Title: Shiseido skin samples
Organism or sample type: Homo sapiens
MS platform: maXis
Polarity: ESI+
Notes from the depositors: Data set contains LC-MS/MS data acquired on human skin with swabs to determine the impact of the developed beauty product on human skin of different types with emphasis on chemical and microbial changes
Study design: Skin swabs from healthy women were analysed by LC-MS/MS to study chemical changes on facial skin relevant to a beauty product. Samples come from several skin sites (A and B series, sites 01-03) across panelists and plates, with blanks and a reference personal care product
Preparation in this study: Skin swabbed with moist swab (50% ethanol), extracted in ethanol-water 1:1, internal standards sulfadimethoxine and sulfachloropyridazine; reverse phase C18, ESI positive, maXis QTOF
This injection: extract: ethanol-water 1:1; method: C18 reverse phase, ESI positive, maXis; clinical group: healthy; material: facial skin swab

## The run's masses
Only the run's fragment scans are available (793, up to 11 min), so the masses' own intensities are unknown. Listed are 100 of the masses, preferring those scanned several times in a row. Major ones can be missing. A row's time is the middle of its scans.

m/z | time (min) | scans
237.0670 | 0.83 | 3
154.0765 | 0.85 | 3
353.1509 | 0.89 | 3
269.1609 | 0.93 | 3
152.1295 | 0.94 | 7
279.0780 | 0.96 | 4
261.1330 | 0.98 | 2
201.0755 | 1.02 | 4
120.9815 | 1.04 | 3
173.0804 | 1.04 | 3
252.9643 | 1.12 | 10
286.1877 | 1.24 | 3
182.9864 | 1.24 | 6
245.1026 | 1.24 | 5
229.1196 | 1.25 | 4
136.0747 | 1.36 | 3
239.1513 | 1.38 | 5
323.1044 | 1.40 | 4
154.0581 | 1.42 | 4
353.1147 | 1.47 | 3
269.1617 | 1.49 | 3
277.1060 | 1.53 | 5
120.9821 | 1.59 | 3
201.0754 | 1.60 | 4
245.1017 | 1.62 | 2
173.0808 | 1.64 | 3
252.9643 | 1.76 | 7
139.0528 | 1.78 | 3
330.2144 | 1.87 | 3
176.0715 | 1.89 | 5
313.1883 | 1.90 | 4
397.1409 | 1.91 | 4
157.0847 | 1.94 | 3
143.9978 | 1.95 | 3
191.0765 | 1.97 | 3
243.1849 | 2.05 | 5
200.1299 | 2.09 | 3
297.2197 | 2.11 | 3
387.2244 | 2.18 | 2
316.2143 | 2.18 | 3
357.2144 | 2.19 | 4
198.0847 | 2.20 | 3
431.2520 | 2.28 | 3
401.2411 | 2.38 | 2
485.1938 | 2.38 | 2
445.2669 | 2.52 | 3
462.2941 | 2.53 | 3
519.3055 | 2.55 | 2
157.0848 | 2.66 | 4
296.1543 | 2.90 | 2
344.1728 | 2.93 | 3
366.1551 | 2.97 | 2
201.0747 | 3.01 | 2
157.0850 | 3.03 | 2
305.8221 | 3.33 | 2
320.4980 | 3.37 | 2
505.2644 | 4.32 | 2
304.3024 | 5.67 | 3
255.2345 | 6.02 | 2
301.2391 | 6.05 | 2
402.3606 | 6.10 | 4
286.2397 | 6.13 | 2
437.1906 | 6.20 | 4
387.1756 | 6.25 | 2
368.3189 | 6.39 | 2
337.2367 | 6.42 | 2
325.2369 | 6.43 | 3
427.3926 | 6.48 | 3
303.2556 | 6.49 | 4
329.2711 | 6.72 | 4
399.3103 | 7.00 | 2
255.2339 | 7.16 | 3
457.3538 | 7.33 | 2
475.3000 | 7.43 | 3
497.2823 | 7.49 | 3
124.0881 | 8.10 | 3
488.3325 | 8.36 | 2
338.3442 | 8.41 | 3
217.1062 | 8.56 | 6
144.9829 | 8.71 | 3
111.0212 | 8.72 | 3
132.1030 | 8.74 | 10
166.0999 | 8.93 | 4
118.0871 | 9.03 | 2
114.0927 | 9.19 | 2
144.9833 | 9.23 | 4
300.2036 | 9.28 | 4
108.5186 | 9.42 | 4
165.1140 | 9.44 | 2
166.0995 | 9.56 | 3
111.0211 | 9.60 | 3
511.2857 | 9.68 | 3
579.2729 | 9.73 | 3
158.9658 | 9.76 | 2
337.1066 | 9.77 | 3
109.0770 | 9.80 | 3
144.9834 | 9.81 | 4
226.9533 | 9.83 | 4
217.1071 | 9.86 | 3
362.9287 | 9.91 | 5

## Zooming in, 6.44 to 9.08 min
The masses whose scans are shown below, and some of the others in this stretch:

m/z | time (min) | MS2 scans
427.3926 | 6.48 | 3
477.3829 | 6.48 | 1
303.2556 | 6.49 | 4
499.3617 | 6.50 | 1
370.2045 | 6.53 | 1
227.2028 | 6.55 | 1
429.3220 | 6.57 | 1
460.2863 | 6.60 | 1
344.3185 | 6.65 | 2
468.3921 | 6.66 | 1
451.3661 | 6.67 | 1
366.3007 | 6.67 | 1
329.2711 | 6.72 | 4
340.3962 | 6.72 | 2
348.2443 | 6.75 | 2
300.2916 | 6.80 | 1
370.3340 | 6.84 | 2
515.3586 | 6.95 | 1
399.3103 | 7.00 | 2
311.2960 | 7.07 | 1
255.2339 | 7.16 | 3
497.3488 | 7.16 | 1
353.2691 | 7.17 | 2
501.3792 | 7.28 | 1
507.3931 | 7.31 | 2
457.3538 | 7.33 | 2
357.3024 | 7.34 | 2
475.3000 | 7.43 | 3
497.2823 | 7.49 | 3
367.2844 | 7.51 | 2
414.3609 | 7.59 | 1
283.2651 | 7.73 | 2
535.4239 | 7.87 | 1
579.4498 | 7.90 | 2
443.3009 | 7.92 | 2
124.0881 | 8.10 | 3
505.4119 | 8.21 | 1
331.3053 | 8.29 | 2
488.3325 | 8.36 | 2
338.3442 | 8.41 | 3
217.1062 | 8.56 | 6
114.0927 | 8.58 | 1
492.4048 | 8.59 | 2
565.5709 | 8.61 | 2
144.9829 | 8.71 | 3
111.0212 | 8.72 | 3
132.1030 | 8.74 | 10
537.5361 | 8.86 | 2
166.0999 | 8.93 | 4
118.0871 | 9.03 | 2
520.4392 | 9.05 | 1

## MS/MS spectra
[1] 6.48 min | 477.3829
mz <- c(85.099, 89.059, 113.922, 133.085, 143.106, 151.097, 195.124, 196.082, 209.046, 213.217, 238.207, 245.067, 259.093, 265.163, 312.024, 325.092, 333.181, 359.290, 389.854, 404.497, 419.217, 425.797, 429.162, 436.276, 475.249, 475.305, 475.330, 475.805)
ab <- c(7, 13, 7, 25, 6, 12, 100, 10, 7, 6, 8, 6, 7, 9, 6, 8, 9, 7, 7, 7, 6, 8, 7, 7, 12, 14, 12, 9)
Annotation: Low-mass fragments fit 89.059 C4H9O2+, 85.099 C6H13+.

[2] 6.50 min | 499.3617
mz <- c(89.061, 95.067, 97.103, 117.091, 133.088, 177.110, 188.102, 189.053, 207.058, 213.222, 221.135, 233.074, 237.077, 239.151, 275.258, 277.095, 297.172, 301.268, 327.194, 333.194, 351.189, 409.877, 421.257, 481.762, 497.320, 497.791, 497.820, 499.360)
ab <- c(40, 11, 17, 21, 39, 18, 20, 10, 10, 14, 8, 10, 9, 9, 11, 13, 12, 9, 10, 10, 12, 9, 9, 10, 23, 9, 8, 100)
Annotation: Low-mass fragments fit 97.103 C7H13+, 89.061 C4H9O2+. Possible markers: 89.061 (polyethylene glycol unit).

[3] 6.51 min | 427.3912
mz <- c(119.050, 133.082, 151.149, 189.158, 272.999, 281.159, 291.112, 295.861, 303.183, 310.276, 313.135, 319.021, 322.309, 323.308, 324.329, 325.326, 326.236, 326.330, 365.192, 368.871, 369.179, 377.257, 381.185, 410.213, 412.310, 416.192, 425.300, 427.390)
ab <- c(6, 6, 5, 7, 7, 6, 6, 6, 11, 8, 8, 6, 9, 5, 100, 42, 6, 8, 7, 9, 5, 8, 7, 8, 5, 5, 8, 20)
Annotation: Best ion formula, uncertain: C25H51N2O3+.
Possible structures for C25H50N2O3 [M+H]+ (probability): carboxymethyl-dimethyl-[3-(octadecanoylamino)propyl]azanium, CCCCCCCCCCCCCCCCCC(=O)NCCC[N+](C)(C)CC(=O)[O-], p=0.38; CC(C)CCCCCCCCCCCCCCC(=O)NCCC[N+](C)(C)CC(=O)[O-], p=0.04; other, p=0.58
Peak formulas, by exact mass: 119.050 C8H7O+; 151.149 C11H19+; 189.158 C9H21N2O2+; 310.276 C19H36NO2+; 322.309 C21H40NO+; 323.308 C20H39N2O+; 324.329 C21H42NO+; 427.390 C25H51N2O3+ (precursor)

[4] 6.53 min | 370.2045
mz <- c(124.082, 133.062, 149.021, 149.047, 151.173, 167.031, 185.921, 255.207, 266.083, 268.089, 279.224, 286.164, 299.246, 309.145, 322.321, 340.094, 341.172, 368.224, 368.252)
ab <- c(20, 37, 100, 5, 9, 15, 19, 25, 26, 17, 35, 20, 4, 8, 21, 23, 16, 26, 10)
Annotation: Best ion formula, uncertain: C22H28NO4+. A better scan would help confirm this. Some main peaks are unassigned, so the spectrum may be mixed.

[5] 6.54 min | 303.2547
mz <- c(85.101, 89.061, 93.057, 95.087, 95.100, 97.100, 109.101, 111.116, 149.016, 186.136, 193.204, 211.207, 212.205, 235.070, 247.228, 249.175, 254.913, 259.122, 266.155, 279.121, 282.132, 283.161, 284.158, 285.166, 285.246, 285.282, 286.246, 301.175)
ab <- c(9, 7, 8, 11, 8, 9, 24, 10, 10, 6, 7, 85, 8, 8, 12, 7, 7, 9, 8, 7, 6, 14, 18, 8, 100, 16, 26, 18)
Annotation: Likely the lipid MG 14:0 (C17H34O4, [M+H]+). A better scan would help confirm this.
Peak formulas, by exact mass: 85.101 C6H13+; 95.087 C7H11+; 97.100 C7H13+; 109.101 C8H13+; 111.116 C8H15+; 211.207 C14H27O+ loss of C3H8O3; 247.228 C14H31O3+ loss of C3H4O; 285.246 C17H33O3+ loss of H2O

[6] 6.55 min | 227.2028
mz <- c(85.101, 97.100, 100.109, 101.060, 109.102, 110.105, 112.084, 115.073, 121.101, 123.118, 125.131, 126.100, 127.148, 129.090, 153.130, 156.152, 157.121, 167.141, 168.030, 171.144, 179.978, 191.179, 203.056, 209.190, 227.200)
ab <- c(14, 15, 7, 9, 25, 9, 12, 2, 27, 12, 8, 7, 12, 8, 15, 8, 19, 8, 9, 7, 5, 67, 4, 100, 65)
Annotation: Likely formula C14H26O2 ([M+H]+, ion C14H27O2+).
Peak formulas, by exact mass: 85.101 C6H13+; 97.100 C7H13+; 101.060 C5H9O2+; 109.102 C8H13+; 121.101 C9H13+; 123.118 C9H15+; 125.131 C9H17+; 127.148 C9H19+; 129.090 C7H13O2+ loss of C7H14; 157.121 C9H17O2+ loss of C5H10; 191.179 C14H23+ loss of 2 H2O; 209.190 C14H25O+ loss of H2O; 227.200 C14H27O2+ (precursor)

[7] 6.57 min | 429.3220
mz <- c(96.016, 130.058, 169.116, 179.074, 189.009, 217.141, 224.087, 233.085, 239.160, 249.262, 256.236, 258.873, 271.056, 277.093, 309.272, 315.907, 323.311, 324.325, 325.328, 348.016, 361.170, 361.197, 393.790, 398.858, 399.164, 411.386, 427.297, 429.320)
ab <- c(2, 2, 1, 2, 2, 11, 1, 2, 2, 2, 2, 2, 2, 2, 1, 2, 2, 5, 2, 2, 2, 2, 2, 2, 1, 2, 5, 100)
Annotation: Best ion formula, uncertain: C22H46NaO6+. This ion alone may not settle the call.

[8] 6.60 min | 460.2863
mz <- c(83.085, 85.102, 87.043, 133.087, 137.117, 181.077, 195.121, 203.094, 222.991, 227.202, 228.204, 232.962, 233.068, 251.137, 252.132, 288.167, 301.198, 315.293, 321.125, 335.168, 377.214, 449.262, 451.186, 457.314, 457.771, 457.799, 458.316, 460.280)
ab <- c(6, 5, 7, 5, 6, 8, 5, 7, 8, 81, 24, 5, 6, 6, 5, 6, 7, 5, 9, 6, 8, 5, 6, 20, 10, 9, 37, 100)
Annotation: Low-mass fragments fit 87.043 C4H7O2+, 85.102 C6H13+, 83.085 C6H11+.

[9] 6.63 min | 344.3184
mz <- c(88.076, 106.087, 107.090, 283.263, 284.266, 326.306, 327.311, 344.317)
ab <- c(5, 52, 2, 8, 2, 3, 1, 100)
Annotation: Likely N,N-bis(2-hydroxyethyl)hexadecanamide, CCCCCCCCCCCCCCCC(=O)N(CCO)CCO or a close isomer (C20H41NO3, [M+H]+).
Peak formulas, by exact mass: 88.076 C4H10NO+; 106.087 C4H12NO2+; 283.263 C18H35O2+ loss of C2H7NO; 326.306 C20H40NO2+ loss of H2O; 344.317 C20H42NO3+ (precursor)

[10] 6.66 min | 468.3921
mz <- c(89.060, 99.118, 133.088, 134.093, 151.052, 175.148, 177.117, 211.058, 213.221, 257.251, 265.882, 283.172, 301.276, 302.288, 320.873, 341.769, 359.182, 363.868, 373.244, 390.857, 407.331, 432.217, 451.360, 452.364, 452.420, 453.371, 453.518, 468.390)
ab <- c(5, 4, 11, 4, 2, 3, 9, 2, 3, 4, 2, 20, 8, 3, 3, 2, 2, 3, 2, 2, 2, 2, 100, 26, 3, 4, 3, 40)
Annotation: Tentatively Hexaethylene glycol monododecyl ether, CCCCCCCCCCCCOCCOCCOCCOCCOCCOCCO or a related isomer (C24H50O7, [M+NH4]+).
Peak formulas, by exact mass: 99.118 C7H15+; 283.172 C12H27O7+; 451.360 C24H51O7+ loss of NH3; 468.390 C24H54NO7+ (precursor)

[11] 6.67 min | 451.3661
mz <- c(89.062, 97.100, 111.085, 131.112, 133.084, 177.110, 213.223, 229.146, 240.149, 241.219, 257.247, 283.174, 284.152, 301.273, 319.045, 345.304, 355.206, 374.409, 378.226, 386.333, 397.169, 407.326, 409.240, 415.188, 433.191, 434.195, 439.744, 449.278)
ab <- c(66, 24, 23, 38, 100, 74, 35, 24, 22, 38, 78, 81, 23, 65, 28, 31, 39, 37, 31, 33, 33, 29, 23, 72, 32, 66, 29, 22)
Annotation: Appears at about the same time as scan 10, and together they fit one molecule, C24H50O7, as [M+NH4]+ there and [M+H]+ here. So this ion is probably C24H51O7+.

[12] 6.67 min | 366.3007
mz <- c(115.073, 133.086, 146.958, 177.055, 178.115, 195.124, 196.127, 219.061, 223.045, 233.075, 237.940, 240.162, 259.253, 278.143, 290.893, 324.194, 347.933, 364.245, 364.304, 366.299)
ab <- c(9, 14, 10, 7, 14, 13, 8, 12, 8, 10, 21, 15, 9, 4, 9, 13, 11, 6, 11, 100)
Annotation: Comes out with scan 9, and the two masses fit one molecule, C20H41NO3, as [M+H]+ there and [M+Na]+ here. So this ion is probably C20H41NNaO3+.

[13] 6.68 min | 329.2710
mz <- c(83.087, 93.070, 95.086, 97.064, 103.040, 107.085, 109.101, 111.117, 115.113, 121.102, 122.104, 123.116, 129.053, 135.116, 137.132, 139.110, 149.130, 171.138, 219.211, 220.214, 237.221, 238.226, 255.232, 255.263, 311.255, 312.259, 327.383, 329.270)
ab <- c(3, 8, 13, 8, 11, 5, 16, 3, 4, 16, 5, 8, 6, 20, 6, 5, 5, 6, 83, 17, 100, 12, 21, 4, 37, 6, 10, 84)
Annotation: Likely the lipid MG 16:1 (C19H36O4, [M+H]+).
Peak formulas, by exact mass: 93.070 C7H9+; 95.086 C7H11+; 97.064 C6H9O+; 103.040 C4H7O3+; 107.085 C8H11+; 109.101 C8H13+; 121.102 C9H13+; 123.116 C9H15+; 129.053 C6H9O3+; 135.116 C10H15+; 137.132 C10H17+; 139.110 C9H15O+; 171.138 C10H19O2+; 219.211 C16H27+; 237.221 C16H29O+ loss of C3H8O3; 255.232 C16H31O2+ loss of C3H6O2; 311.255 C19H35O3+ loss of H2O; 329.270 C19H37O4+ (precursor)

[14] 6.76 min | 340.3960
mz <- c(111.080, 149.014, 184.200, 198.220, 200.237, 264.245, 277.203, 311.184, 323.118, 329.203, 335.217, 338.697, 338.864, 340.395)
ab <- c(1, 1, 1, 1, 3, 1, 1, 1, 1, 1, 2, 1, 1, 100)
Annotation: Best ion formula, uncertain: C23H50N+. A better scan would help confirm this.

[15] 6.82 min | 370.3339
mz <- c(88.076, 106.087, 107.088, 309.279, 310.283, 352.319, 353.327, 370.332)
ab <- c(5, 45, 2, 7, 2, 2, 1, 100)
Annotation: Tentative: FA 18:1 amide of diethanolamine (C22H43NO3, [M+H]+). The chain is known only by its carbons and double bonds.
Peak formulas, by exact mass: 88.076 C4H10NO+; 106.087 C4H12NO2+; 309.279 C20H37O2+ loss of C2H7NO; 352.319 C22H42NO2+ loss of H2O; 370.332 C22H44NO3+ (precursor)

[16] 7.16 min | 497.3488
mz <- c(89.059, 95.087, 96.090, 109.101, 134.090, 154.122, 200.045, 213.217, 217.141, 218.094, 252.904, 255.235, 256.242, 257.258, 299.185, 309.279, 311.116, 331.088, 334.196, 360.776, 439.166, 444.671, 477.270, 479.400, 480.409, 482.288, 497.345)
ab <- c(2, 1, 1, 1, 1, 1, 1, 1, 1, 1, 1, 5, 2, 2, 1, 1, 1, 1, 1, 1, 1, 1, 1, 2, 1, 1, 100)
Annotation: Low-mass fragments fit 95.087 C7H11+, 89.059 C4H9O2+. Possible markers: 89.059 (polyethylene glycol unit).

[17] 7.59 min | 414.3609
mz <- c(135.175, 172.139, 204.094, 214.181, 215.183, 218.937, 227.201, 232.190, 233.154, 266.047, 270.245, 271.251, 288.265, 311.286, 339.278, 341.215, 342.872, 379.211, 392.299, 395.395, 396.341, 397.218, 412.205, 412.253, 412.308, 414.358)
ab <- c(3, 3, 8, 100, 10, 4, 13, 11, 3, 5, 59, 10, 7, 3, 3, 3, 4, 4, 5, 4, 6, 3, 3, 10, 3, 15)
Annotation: Best ion formula, uncertain: C24H48NO4+.
Peak formulas, by exact mass: 214.181 C12H24NO2+; 227.201 C14H27O2+; 232.190 C12H26NO3+; 270.245 C16H32NO2+; 414.358 C24H48NO4+ (precursor)

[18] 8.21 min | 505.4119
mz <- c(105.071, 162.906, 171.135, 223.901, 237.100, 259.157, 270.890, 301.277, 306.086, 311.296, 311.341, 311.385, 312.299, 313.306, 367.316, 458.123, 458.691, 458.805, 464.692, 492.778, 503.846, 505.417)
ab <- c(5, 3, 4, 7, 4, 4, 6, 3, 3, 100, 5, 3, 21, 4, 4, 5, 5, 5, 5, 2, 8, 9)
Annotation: Ion formula C28H57O7+; adduct and structure open. This ion alone may not settle the call.
Peak formulas, by exact mass: 105.071 C8H9+; 259.157 C13H23O5+; 311.296 C20H39O2+

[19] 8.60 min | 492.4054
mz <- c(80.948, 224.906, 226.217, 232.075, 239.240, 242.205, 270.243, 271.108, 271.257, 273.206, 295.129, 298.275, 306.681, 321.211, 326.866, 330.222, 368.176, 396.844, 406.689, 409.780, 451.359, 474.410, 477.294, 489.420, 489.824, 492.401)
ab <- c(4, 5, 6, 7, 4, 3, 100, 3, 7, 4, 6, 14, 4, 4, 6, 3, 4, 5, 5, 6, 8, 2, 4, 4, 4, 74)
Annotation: Likely formula C28H55NO4 ([M+Na]+, ion C28H55NNaO4+). This ion alone may not settle the call.
Peak formulas, by exact mass: 226.217 C14H28NO+; 270.243 C16H32NO2+; 273.206 C15H29O4+; 298.275 C18H36NO2+; 492.401 C28H55NNaO4+ (precursor)

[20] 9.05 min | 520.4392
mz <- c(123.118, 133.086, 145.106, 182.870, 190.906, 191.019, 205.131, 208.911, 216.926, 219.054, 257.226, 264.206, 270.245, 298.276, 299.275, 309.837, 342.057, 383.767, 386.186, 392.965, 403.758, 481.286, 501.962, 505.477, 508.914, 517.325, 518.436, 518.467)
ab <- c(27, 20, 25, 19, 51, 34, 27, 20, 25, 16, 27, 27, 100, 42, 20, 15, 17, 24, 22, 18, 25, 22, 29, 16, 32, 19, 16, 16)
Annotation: Low-mass fragments fit 123.118 C9H15+.

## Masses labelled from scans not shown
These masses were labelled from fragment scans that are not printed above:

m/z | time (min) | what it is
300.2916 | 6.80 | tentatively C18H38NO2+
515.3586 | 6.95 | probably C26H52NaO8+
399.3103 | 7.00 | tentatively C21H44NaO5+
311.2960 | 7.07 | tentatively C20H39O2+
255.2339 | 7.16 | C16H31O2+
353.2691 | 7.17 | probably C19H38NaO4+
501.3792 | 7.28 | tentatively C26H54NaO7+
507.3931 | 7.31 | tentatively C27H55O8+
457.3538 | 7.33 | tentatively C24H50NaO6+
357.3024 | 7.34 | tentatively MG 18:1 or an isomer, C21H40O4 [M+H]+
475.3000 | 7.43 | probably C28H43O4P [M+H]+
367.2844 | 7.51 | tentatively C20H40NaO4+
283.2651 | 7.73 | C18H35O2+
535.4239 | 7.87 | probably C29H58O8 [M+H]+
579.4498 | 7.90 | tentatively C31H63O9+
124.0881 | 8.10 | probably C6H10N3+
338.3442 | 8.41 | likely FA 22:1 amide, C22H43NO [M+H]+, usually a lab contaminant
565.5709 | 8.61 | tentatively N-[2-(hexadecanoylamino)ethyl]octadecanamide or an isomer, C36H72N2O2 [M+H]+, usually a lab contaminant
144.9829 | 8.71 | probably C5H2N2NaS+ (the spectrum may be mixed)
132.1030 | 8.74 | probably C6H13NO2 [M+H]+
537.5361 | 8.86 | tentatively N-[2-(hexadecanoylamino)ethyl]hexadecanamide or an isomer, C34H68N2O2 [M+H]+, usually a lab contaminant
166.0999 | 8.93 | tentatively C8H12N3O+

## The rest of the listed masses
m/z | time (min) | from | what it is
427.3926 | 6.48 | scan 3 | tentatively C25H51N2O3+
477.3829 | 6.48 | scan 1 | not assigned
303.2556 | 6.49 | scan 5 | likely MG 14:0, C17H34O4 [M+H]+
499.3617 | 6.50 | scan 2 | not assigned
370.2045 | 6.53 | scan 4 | tentatively C22H28NO4+ (the spectrum may be mixed)
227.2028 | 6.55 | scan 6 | probably C14H26O2 [M+H]+
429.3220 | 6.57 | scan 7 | tentatively C22H46NaO6+
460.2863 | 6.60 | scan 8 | not assigned
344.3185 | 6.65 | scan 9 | likely N,N-bis(2-hydroxyethyl)hexadecanamide or an isomer, C20H41NO3 [M+H]+, usually a lab contaminant
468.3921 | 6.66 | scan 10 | tentatively Hexaethylene glycol monododecyl ether or an isomer, C24H50O7 [M+NH4]+, usually a lab contaminant
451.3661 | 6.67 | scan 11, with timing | probably [M+H]+ of the molecule that gives 468.3921 (tentatively Hexaethylene glycol monododecyl ether or an isomer), usually a lab contaminant
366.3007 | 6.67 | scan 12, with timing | probably [M+Na]+ of the molecule that gives 344.3185 (likely N,N-bis(2-hydroxyethyl)hexadecanamide or an isomer), usually a lab contaminant
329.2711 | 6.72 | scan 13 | likely MG 16:1, C19H36O4 [M+H]+
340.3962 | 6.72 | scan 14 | tentatively C23H50N+
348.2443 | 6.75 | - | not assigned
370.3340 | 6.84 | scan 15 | tentatively FA 18:1 amide of diethanolamine or an isomer, C22H43NO3 [M+H]+, usually a lab contaminant
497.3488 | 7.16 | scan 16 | not assigned
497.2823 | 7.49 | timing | probably [M+Na]+ of the molecule that gives 475.3000 (C28H43O4P)
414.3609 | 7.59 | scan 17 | tentatively C24H48NO4+
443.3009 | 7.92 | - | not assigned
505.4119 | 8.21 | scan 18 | probably C28H57O7+
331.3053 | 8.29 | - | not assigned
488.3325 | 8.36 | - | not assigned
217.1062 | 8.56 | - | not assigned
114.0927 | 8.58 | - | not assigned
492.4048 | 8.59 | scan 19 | probably C28H55NO4 [M+Na]+
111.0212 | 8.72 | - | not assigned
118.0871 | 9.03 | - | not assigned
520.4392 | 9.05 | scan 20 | not assigned

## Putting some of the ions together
- At 6.65 min, 2 masses probably come from one molecule, likely N,N-bis(2-hydroxyethyl)hexadecanamide or an isomer (C20H41NO3), usually a lab contaminant: 344.3185 [M+H]+ and 366.3007 [M+Na]+.
- At 6.66 min, 2 masses probably come from one molecule, tentatively Hexaethylene glycol monododecyl ether or an isomer (C24H50O7), usually a lab contaminant: 468.3921 [M+NH4]+ and 451.3661 [M+H]+.
- At 7.43 min, 2 masses probably come from one molecule, C28H43O4P: 475.3000 [M+H]+ and 497.2823 [M+Na]+.